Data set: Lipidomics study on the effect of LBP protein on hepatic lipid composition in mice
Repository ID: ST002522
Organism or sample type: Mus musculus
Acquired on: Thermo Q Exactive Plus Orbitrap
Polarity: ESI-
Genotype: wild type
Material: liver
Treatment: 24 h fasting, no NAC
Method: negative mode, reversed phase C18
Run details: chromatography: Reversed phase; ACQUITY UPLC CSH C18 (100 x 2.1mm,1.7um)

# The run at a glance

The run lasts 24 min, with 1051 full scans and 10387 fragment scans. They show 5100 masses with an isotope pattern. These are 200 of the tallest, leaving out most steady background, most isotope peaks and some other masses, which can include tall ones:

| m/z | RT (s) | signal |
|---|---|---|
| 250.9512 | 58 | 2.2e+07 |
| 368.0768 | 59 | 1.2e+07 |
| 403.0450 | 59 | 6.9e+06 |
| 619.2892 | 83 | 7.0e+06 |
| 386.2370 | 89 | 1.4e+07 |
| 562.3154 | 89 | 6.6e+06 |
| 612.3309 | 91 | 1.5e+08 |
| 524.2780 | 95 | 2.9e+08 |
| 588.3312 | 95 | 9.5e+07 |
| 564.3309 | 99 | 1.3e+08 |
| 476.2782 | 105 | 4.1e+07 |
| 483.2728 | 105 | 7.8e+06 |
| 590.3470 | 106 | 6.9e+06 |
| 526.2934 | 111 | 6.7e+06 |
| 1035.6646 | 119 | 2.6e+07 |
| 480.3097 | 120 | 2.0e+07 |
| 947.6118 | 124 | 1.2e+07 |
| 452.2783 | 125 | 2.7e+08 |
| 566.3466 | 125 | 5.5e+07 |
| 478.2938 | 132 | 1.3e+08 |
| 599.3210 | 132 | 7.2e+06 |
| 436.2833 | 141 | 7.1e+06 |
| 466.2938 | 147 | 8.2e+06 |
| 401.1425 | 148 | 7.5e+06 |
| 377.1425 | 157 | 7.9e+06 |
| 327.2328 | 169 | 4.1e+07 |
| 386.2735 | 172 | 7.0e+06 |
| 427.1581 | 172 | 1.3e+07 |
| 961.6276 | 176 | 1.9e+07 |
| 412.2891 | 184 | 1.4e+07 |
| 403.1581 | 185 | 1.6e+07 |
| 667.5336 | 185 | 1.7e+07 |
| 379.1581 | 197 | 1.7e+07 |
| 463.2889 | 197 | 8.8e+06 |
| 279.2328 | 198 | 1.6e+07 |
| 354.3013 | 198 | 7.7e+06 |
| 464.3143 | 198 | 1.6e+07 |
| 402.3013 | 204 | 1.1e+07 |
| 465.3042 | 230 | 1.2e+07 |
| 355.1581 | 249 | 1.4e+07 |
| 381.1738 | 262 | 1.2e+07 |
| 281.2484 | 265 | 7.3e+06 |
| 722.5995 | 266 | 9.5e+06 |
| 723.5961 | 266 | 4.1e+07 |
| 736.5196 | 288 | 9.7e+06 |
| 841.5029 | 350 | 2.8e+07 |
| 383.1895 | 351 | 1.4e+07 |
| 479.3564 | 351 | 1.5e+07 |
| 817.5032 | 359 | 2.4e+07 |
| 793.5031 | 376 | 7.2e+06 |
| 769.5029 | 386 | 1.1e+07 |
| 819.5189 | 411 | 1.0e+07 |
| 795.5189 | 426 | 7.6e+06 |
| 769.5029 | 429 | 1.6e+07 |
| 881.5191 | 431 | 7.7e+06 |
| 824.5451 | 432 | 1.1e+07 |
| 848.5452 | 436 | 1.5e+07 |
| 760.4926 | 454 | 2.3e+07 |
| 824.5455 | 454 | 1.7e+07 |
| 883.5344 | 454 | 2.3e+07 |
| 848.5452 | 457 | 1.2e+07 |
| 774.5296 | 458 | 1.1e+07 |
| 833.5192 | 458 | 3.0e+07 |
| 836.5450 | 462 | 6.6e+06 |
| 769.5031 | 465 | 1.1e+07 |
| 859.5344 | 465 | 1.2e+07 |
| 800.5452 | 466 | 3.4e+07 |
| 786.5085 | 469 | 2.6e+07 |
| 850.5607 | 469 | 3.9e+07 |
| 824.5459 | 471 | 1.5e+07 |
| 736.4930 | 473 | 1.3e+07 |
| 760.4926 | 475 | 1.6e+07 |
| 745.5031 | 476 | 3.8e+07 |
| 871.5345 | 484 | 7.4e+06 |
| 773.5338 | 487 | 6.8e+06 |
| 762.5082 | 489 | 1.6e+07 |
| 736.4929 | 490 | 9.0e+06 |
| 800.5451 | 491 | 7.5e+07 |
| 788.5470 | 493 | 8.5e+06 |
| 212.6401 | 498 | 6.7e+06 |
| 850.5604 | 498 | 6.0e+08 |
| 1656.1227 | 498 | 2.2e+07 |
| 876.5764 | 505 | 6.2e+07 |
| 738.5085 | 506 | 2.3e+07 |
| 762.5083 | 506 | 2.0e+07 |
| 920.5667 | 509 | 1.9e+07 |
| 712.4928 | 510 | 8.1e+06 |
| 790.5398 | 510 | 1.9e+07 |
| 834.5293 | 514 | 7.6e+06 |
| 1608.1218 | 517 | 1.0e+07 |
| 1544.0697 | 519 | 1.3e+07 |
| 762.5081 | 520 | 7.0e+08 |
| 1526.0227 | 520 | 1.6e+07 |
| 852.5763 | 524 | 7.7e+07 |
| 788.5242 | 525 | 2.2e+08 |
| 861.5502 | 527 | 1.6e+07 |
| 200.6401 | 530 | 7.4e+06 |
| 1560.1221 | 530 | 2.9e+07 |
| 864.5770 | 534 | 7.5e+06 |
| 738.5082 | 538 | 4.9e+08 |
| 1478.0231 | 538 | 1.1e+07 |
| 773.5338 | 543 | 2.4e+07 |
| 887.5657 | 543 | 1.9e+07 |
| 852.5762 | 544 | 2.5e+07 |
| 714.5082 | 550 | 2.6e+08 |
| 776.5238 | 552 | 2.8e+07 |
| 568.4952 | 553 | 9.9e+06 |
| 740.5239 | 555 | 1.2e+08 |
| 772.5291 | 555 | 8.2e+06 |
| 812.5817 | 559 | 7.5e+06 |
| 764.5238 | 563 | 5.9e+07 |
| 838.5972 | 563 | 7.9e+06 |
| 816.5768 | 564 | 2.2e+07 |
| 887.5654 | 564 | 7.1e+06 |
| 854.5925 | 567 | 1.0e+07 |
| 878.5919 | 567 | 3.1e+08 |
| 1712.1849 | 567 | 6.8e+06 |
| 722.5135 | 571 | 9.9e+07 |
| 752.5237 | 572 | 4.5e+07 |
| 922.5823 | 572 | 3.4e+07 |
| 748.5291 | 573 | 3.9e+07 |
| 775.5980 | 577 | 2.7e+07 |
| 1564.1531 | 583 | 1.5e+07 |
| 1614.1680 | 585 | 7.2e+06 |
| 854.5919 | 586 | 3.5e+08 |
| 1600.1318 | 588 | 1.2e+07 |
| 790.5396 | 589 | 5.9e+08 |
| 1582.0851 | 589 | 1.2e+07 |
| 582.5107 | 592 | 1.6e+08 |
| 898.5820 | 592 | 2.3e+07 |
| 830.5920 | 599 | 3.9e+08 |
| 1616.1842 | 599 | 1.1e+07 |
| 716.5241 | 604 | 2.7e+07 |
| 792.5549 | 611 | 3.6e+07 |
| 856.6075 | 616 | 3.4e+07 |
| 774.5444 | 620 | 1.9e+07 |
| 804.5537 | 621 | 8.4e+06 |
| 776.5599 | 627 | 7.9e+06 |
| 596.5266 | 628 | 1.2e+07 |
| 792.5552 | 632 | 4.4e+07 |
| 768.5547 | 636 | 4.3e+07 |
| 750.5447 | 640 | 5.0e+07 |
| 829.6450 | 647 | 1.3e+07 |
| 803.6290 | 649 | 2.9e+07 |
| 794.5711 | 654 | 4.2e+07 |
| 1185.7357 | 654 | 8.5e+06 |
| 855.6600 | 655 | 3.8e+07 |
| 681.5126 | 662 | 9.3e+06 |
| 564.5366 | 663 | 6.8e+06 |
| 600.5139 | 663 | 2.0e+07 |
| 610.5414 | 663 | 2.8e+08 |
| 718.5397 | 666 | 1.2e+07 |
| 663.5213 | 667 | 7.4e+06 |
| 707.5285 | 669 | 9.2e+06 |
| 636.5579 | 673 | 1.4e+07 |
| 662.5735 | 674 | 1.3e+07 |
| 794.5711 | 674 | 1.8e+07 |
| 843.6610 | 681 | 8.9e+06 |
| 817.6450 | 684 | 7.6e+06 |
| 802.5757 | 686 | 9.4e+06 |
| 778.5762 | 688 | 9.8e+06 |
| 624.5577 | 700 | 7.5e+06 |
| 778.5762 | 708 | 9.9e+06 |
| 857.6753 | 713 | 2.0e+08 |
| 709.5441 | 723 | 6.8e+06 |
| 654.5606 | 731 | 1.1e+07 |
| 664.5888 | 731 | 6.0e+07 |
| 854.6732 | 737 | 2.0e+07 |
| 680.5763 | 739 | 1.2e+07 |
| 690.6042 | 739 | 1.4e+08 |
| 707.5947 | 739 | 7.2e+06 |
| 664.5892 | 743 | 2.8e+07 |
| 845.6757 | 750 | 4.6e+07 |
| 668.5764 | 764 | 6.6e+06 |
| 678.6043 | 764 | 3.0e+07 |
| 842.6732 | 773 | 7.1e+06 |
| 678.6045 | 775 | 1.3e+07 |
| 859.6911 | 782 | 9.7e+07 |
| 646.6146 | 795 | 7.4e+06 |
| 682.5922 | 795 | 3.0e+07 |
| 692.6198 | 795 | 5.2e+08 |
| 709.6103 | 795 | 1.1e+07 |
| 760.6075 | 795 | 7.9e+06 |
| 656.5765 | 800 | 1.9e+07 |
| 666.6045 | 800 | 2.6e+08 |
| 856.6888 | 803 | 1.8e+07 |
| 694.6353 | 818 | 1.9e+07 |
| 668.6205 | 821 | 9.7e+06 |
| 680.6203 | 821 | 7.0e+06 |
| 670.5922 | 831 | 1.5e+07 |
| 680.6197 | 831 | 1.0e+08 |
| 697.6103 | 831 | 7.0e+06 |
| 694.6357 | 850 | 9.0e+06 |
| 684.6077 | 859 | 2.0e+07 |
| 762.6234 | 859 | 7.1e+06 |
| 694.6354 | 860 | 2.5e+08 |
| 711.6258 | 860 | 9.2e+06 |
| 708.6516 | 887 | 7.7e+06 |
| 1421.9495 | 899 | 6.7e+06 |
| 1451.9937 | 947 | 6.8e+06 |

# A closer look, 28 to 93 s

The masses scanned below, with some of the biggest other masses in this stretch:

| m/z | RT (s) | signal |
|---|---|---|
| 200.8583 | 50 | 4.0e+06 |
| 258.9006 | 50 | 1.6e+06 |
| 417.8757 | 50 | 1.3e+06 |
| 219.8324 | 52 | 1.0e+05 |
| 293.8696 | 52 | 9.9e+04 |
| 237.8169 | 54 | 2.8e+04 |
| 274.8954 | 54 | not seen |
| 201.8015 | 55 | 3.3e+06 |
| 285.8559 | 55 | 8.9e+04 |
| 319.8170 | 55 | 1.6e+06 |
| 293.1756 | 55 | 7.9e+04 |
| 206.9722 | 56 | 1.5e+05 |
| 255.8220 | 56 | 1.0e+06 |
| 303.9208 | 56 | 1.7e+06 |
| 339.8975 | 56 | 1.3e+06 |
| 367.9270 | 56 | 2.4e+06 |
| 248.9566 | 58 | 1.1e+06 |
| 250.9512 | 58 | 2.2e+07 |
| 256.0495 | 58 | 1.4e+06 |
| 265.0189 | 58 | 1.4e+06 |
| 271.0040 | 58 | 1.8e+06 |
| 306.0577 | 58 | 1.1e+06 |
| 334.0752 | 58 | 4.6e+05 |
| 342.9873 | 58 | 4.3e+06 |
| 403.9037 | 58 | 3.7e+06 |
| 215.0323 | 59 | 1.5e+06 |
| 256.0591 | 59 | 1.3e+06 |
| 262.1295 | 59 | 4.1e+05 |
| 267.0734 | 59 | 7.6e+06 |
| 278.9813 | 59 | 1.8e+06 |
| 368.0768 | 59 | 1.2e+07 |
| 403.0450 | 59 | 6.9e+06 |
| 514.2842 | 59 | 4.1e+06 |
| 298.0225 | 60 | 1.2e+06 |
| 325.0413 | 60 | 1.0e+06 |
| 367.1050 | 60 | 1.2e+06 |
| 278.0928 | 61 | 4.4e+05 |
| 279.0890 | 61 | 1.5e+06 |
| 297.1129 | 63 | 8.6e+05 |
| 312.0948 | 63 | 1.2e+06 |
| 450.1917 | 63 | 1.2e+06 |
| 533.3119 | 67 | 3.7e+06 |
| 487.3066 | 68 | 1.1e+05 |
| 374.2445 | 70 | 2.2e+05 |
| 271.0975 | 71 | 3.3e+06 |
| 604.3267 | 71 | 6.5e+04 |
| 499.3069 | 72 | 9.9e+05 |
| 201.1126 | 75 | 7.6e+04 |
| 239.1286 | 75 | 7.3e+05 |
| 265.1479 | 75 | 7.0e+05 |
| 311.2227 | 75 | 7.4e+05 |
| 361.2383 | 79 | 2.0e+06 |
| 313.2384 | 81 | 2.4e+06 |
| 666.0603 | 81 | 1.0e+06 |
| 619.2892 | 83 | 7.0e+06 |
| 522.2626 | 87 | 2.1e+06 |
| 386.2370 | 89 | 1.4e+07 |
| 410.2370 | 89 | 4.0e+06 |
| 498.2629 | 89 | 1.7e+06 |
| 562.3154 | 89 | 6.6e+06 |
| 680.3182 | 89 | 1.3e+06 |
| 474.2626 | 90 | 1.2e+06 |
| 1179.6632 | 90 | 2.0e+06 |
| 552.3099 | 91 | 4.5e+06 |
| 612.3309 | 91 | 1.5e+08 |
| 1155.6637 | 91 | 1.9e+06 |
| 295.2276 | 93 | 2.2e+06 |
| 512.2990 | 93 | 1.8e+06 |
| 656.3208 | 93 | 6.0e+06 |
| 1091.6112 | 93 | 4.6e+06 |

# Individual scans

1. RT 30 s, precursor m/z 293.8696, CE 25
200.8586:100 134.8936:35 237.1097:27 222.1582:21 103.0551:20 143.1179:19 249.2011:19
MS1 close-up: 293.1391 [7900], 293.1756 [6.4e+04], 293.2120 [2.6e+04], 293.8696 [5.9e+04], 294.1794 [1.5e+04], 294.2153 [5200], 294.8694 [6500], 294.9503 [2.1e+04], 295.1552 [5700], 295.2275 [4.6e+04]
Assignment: Likely inorganic or metal-containing ion.

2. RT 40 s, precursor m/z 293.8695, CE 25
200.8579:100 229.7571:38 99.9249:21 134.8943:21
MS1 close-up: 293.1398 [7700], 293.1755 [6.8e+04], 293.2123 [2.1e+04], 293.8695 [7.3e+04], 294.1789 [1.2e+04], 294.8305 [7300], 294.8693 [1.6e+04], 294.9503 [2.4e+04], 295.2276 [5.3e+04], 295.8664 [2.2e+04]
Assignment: Likely inorganic or metal-containing ion.

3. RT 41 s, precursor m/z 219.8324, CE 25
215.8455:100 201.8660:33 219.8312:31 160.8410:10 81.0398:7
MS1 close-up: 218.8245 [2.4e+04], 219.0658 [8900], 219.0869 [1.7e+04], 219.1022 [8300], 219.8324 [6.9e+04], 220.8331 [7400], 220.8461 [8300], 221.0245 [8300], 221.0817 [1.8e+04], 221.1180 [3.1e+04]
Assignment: Likely inorganic or metal-containing ion.

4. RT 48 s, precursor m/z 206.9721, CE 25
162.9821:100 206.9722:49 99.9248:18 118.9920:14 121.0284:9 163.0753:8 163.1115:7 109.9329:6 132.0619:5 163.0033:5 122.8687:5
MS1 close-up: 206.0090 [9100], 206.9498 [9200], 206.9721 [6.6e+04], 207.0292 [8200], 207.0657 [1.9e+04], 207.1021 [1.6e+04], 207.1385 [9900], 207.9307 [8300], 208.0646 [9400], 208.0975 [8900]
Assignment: Likely inorganic or metal-containing ion. This scan alone may not settle the call. The spectrum may be mixed.

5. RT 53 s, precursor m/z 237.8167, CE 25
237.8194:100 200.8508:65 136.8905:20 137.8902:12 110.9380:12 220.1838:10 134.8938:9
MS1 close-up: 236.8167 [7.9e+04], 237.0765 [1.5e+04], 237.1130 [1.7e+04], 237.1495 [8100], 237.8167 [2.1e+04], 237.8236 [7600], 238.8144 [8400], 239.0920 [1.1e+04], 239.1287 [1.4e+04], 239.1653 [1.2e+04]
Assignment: Likely inorganic or metal-containing ion.

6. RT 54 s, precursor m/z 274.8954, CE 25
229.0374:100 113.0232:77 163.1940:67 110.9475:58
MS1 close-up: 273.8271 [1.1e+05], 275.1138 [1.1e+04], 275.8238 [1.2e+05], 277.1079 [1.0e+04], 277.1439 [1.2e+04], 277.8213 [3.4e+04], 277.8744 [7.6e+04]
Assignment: Likely inorganic or metal-containing ion. This scan alone may not settle the call.

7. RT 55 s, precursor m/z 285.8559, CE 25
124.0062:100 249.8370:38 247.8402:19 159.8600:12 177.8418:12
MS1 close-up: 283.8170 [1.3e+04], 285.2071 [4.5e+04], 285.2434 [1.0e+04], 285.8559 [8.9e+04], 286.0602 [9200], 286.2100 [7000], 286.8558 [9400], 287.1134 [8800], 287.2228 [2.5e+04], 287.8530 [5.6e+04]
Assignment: Likely inorganic or metal-containing ion.

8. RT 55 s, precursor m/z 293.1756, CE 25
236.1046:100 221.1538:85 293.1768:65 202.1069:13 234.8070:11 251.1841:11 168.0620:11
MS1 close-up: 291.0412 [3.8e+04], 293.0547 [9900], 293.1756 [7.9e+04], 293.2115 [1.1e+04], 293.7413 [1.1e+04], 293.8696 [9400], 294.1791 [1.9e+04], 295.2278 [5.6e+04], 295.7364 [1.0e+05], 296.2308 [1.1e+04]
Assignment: Ion formula probably C17H25O4-.
Peak assignments:
  221.1538: C14H21O2- (loss of C3H4O2)
  236.1046: C13H16O4-•
  293.1768: precursor

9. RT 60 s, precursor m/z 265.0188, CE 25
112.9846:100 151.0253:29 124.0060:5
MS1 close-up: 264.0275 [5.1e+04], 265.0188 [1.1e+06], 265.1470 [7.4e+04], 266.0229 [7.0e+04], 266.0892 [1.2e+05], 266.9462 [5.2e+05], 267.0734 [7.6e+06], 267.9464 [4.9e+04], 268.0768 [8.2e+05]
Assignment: Likely inorganic or metal-containing ion.

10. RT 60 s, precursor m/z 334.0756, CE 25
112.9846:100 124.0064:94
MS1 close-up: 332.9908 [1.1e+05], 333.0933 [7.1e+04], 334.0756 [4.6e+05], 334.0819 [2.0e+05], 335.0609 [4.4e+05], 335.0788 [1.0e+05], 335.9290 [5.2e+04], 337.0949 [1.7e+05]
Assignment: Ion C10H15F3NO8-, likely [M+CF3COO]- of C8H15NO6; structure open. Another ion of the same compound would help confirm this.
Peak assignments:
  112.9846: C2F3O2-

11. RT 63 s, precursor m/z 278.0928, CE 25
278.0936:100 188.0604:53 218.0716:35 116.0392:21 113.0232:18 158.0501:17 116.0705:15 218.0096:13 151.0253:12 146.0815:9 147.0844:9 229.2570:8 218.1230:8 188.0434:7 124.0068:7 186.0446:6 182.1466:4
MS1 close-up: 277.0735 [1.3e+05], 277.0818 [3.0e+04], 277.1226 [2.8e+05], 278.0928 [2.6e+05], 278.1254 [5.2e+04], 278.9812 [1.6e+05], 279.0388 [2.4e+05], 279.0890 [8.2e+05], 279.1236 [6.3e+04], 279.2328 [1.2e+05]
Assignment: Neutral losses: C2H4O2 to 218.0716, C6H10O5 to 116.0392.

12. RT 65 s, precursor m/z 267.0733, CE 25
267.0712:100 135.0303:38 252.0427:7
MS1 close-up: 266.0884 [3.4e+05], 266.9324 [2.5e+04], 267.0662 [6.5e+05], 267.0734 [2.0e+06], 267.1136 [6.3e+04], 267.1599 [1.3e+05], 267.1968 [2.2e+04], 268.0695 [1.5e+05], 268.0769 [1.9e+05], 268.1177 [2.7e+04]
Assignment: Tentative formulas, best first: C10H19O4S2- 0.08. Neutral losses: C5H8O4 to 135.0303.

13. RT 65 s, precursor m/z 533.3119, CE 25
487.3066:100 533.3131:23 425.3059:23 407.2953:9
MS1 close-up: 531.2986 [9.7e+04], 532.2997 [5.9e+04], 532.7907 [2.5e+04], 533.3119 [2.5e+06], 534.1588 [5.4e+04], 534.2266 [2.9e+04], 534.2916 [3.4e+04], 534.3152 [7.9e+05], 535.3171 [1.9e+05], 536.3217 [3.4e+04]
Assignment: Ion formula C30H45O8-; adduct and structure open.
Peak assignments:
  407.2953: C28H39O2- (loss of C2H6O6)
  425.3059: C28H41O3- (loss of C2H4O5)
  487.3066: C29H43O6- (loss of CH2O2)
  533.3131: precursor

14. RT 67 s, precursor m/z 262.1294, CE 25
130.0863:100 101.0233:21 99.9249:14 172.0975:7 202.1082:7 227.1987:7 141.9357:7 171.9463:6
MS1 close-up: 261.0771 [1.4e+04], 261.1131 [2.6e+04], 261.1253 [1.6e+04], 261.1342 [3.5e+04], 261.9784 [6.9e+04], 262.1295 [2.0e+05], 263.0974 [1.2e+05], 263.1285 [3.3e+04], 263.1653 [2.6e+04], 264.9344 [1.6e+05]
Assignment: Neutral losses: C5H8O4 to 130.0863.

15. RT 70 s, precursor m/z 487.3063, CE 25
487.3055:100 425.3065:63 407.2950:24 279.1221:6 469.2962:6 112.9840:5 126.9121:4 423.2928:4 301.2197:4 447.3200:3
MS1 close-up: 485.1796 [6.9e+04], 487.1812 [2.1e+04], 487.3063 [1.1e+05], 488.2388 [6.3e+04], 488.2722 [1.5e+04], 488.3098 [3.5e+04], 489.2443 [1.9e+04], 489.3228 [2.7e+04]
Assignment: Elutes with scan 13, which has this ion among its fragments, so it may be a piece broken off in the ion source. Going by this scan only: Ion C29H43O6-, likely [M-H]- of C29H44O6; structure open.
Peak assignments:
  407.2950: C28H39O2- (loss of CH4O4)
  425.3065: C28H41O3- (loss of CH2O3)
  469.2962: C29H41O5- (loss of H2O)
  487.3055: precursor
Candidates for C29H44O6 [M-H]-, with the chance of each:
  CC1CCC2(C(=O)O)CCC3(C)C(=CCC4C5CCC(O)C(C)(C(=O)O)C5CCC43C)C2C1(C)O 0.11
  CC1CCC2(C(=O)O)CCC3(C)C(=CCC4C5(C)CCC(O)C(C(=O)O)C5CCC43C)C2C1(C)O 0.05
  CC1(C)CCC2C(O)C(=O)C3(C)C(=CCC4C5(C)CC(O)C(O)C(C)(C(=O)O)C5CCC43C)C2C1 0.05
  other 0.79

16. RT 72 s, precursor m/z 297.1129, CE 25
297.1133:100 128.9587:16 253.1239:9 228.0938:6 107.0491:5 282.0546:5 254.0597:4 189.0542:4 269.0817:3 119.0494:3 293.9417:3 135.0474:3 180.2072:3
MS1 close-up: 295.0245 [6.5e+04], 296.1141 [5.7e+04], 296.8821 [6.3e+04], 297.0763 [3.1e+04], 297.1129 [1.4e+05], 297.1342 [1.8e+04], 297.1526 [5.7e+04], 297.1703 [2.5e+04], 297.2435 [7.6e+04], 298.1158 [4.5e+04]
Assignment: Ion formula probably C18H17O4-. The spectrum may be mixed.

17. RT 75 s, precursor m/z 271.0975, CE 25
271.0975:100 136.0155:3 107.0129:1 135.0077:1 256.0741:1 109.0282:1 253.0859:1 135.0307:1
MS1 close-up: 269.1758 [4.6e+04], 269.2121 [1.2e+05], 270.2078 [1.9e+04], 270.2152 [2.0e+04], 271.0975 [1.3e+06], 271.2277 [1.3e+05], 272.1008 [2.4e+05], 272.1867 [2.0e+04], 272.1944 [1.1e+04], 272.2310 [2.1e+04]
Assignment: Tentatively Angolensin (r), COc1ccc(C(C)C(=O)c2ccc(O)cc2O)cc1 (C16H16O4, [M-H]-). Likely class: Stilbenes.
Peak assignments:
  136.0155: C7H4O3-•
  253.0859: C16H13O3- (loss of H2O)
  256.0741: C15H12O4-•
  271.0975: precursor
Candidates for C16H16O4 [M-H]-, with the chance of each:
  Angolensin (r), COc1ccc(C(C)C(=O)c2ccc(O)cc2O)cc1 0.59
  other 0.41

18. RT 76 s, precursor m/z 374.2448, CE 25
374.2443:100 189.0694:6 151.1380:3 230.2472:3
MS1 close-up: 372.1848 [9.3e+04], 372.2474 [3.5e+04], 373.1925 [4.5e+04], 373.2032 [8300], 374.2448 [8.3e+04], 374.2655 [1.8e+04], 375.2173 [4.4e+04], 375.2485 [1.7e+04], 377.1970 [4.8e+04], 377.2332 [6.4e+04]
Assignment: Ion formula probably C21H32N3O3-. Another ion of the same compound would help confirm this.

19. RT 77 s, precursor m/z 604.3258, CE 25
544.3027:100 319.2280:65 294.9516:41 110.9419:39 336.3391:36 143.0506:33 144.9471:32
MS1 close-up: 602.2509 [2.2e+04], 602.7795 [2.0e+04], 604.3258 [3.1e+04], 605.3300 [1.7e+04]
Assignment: Ion formula probably C29H51NO10P-. Another ion of the same compound would help confirm this.
Peak assignments:
  143.0506: C10H7O-
  319.2280: C20H31O3-
  544.3027: C27H47NO8P- (loss of C2H4O2)

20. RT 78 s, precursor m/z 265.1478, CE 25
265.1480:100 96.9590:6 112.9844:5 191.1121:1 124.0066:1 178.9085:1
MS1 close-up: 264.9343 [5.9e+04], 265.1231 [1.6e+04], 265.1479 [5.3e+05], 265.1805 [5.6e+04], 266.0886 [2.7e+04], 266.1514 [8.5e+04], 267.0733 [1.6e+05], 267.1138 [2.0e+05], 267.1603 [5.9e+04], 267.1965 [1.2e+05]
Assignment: Ion formula probably C12H25O4S-.

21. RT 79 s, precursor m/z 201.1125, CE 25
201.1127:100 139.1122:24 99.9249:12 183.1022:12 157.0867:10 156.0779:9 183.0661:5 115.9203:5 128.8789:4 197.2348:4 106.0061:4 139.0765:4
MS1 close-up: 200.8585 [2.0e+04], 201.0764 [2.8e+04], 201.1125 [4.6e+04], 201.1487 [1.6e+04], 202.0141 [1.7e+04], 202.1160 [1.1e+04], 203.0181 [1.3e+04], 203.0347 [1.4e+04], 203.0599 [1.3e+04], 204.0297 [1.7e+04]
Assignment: Ion formula C10H17O4-; adduct and structure open. Likely class: Fatty Acyls.
Peak assignments:
  139.0765: C8H11O2- (loss of C2H6O2)
  139.1122: C9H15O- (loss of CH2O3)
  157.0867: C8H13O3- (loss of C2H4O)
  183.1022: C10H15O3- (loss of H2O)
  201.1127: precursor

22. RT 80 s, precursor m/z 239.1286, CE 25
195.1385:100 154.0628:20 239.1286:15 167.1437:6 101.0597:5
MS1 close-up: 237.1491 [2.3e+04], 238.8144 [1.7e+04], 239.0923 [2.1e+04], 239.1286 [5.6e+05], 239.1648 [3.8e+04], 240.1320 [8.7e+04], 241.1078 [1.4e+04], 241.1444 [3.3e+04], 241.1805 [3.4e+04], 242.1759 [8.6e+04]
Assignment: Ion C13H19O4-, likely [M-H]- of C13H20O4; structure open.
Peak assignments:
  101.0597: C5H9O2- (loss of C8H10O2)
  154.0628: C8H10O3-•
  167.1437: C11H19O- (loss of C2O3)
  195.1385: C12H19O2- (loss of CO2)
  239.1286: precursor
Candidates for C13H20O4 [M-H]-, with the chance of each:
  CC(C)CC(=O)C1=C(O)C(CC(C)C)OC1=O 0.07
  CC(C)(C)C(=O)C1(O)OC(=O)C=C1C(C)(C)C (in silico) 0.07
  other 0.86

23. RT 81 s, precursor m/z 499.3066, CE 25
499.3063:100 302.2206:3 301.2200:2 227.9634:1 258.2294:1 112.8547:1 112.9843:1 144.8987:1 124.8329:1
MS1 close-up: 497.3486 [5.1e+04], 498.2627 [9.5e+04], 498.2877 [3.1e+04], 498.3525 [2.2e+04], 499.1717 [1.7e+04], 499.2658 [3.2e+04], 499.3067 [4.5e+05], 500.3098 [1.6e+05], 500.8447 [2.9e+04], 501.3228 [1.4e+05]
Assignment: Ion formula probably C30H43O6-. Another ion of the same compound would help confirm this.

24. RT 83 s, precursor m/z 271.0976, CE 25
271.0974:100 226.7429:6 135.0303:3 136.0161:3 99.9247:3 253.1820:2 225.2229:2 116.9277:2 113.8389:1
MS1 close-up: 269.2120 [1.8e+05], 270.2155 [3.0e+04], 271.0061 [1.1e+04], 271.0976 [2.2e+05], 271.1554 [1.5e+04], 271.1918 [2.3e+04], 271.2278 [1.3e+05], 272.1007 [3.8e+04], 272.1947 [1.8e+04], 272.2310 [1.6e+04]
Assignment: Ion formula probably C16H15O4-.

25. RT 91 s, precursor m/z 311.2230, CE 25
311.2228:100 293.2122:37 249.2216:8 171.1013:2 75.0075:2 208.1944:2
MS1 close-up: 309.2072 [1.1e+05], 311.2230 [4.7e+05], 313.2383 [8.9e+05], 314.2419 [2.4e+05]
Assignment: Likely the lipid FA 18:2;O2 (C18H32O4, [M-H]-).
Peak assignments:
  249.2216: C17H29O- (loss of CH2O3)
  293.2122: C18H29O3- (loss of H2O)
  311.2228: precursor

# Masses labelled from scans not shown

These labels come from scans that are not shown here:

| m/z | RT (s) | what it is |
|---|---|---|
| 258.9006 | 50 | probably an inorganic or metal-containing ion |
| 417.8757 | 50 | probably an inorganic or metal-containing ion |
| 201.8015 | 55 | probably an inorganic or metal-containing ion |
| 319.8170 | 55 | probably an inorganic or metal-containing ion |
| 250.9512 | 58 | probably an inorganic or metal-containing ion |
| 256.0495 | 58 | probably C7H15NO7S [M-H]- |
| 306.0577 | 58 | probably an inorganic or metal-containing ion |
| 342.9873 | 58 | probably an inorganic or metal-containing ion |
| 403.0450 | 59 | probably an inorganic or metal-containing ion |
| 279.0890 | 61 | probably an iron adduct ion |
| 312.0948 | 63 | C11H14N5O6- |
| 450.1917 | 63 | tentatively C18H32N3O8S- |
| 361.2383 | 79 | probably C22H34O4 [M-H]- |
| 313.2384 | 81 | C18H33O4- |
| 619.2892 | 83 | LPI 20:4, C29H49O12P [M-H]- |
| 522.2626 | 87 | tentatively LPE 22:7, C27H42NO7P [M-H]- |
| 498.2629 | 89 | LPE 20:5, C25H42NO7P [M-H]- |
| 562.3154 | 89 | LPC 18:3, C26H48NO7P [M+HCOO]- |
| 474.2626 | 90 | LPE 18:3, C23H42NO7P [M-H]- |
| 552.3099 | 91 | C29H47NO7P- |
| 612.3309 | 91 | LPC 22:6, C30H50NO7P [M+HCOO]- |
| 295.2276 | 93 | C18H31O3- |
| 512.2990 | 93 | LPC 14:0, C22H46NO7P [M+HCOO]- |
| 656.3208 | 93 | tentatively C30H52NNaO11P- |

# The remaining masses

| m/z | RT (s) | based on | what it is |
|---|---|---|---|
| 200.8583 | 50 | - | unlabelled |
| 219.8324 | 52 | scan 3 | probably an inorganic or metal-containing ion |
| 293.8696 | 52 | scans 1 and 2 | probably an inorganic or metal-containing ion |
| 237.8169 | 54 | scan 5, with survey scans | probably an isotope peak of 235.8197 |
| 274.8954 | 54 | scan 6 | probably an inorganic or metal-containing ion (not in the survey scan, so doubtful) |
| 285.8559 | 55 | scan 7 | probably an inorganic or metal-containing ion |
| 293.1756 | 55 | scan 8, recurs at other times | tentatively C17H25O4- (perhaps background, or a peak's tail) |
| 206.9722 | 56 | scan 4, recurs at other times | probably an inorganic or metal-containing ion (perhaps background, or a peak's tail) |
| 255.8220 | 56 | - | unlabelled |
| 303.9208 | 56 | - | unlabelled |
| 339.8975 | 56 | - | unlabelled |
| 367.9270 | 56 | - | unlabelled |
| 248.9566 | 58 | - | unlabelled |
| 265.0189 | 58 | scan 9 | probably an inorganic or metal-containing ion |
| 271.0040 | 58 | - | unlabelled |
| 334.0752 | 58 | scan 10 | probably C8H15NO6 [M+CF3COO]- |
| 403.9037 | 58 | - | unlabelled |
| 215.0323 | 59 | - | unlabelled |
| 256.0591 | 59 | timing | probably [M+Cl]- of the molecule that gives 334.0752 (C8H15NO6) |
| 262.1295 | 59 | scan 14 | unlabelled |
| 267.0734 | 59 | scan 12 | unlabelled |
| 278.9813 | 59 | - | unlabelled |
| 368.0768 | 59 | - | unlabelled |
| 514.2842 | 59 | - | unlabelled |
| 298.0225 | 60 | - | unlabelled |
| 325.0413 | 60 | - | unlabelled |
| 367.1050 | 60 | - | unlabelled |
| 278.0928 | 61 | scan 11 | unlabelled |
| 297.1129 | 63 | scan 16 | tentatively C18H17O4- (the spectrum may be mixed) |
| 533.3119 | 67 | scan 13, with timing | probably [M+HCOO]- of the molecule that gives 487.3066 (C29H44O6) |
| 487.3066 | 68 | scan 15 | probably C29H44O6 [M-H]- |
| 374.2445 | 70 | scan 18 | tentatively C21H32N3O3- |
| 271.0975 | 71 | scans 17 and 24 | tentatively Angolensin (r), C16H16O4 [M-H]- |
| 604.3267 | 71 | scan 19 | tentatively C29H51NO10P- |
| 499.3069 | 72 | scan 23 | tentatively C30H43O6- |
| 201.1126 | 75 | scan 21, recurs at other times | C10H17O4- (perhaps background, or a peak's tail) |
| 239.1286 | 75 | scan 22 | probably C13H20O4 [M-H]- |
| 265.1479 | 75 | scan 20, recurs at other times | tentatively C12H25O4S- (perhaps background, or a peak's tail) |
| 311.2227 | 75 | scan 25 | likely FA 18:2;O2, C18H32O4 [M-H]- |
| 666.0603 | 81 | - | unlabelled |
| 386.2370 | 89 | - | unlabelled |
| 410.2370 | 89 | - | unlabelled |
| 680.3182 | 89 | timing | probably [M+HCOO+HCOONa]- of the molecule that gives 612.3309 (LPC 22:6) |
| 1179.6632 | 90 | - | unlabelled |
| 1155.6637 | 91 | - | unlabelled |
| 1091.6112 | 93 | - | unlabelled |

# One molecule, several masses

- At 58 s, 2 masses probably come from one molecule, C8H15NO6: 334.0752 [M+CF3COO]- and 256.0591 [M+Cl]-.
- At 68 s, 2 masses probably come from one molecule, C29H44O6: 487.3066 [M-H]- and 533.3119 [M+HCOO]-.
- At 91 s, 2 masses probably come from one molecule, LPC 22:6 (C30H50NO7P): 612.3309 [M+HCOO]- and 680.3182 [M+HCOO+HCOONa]-.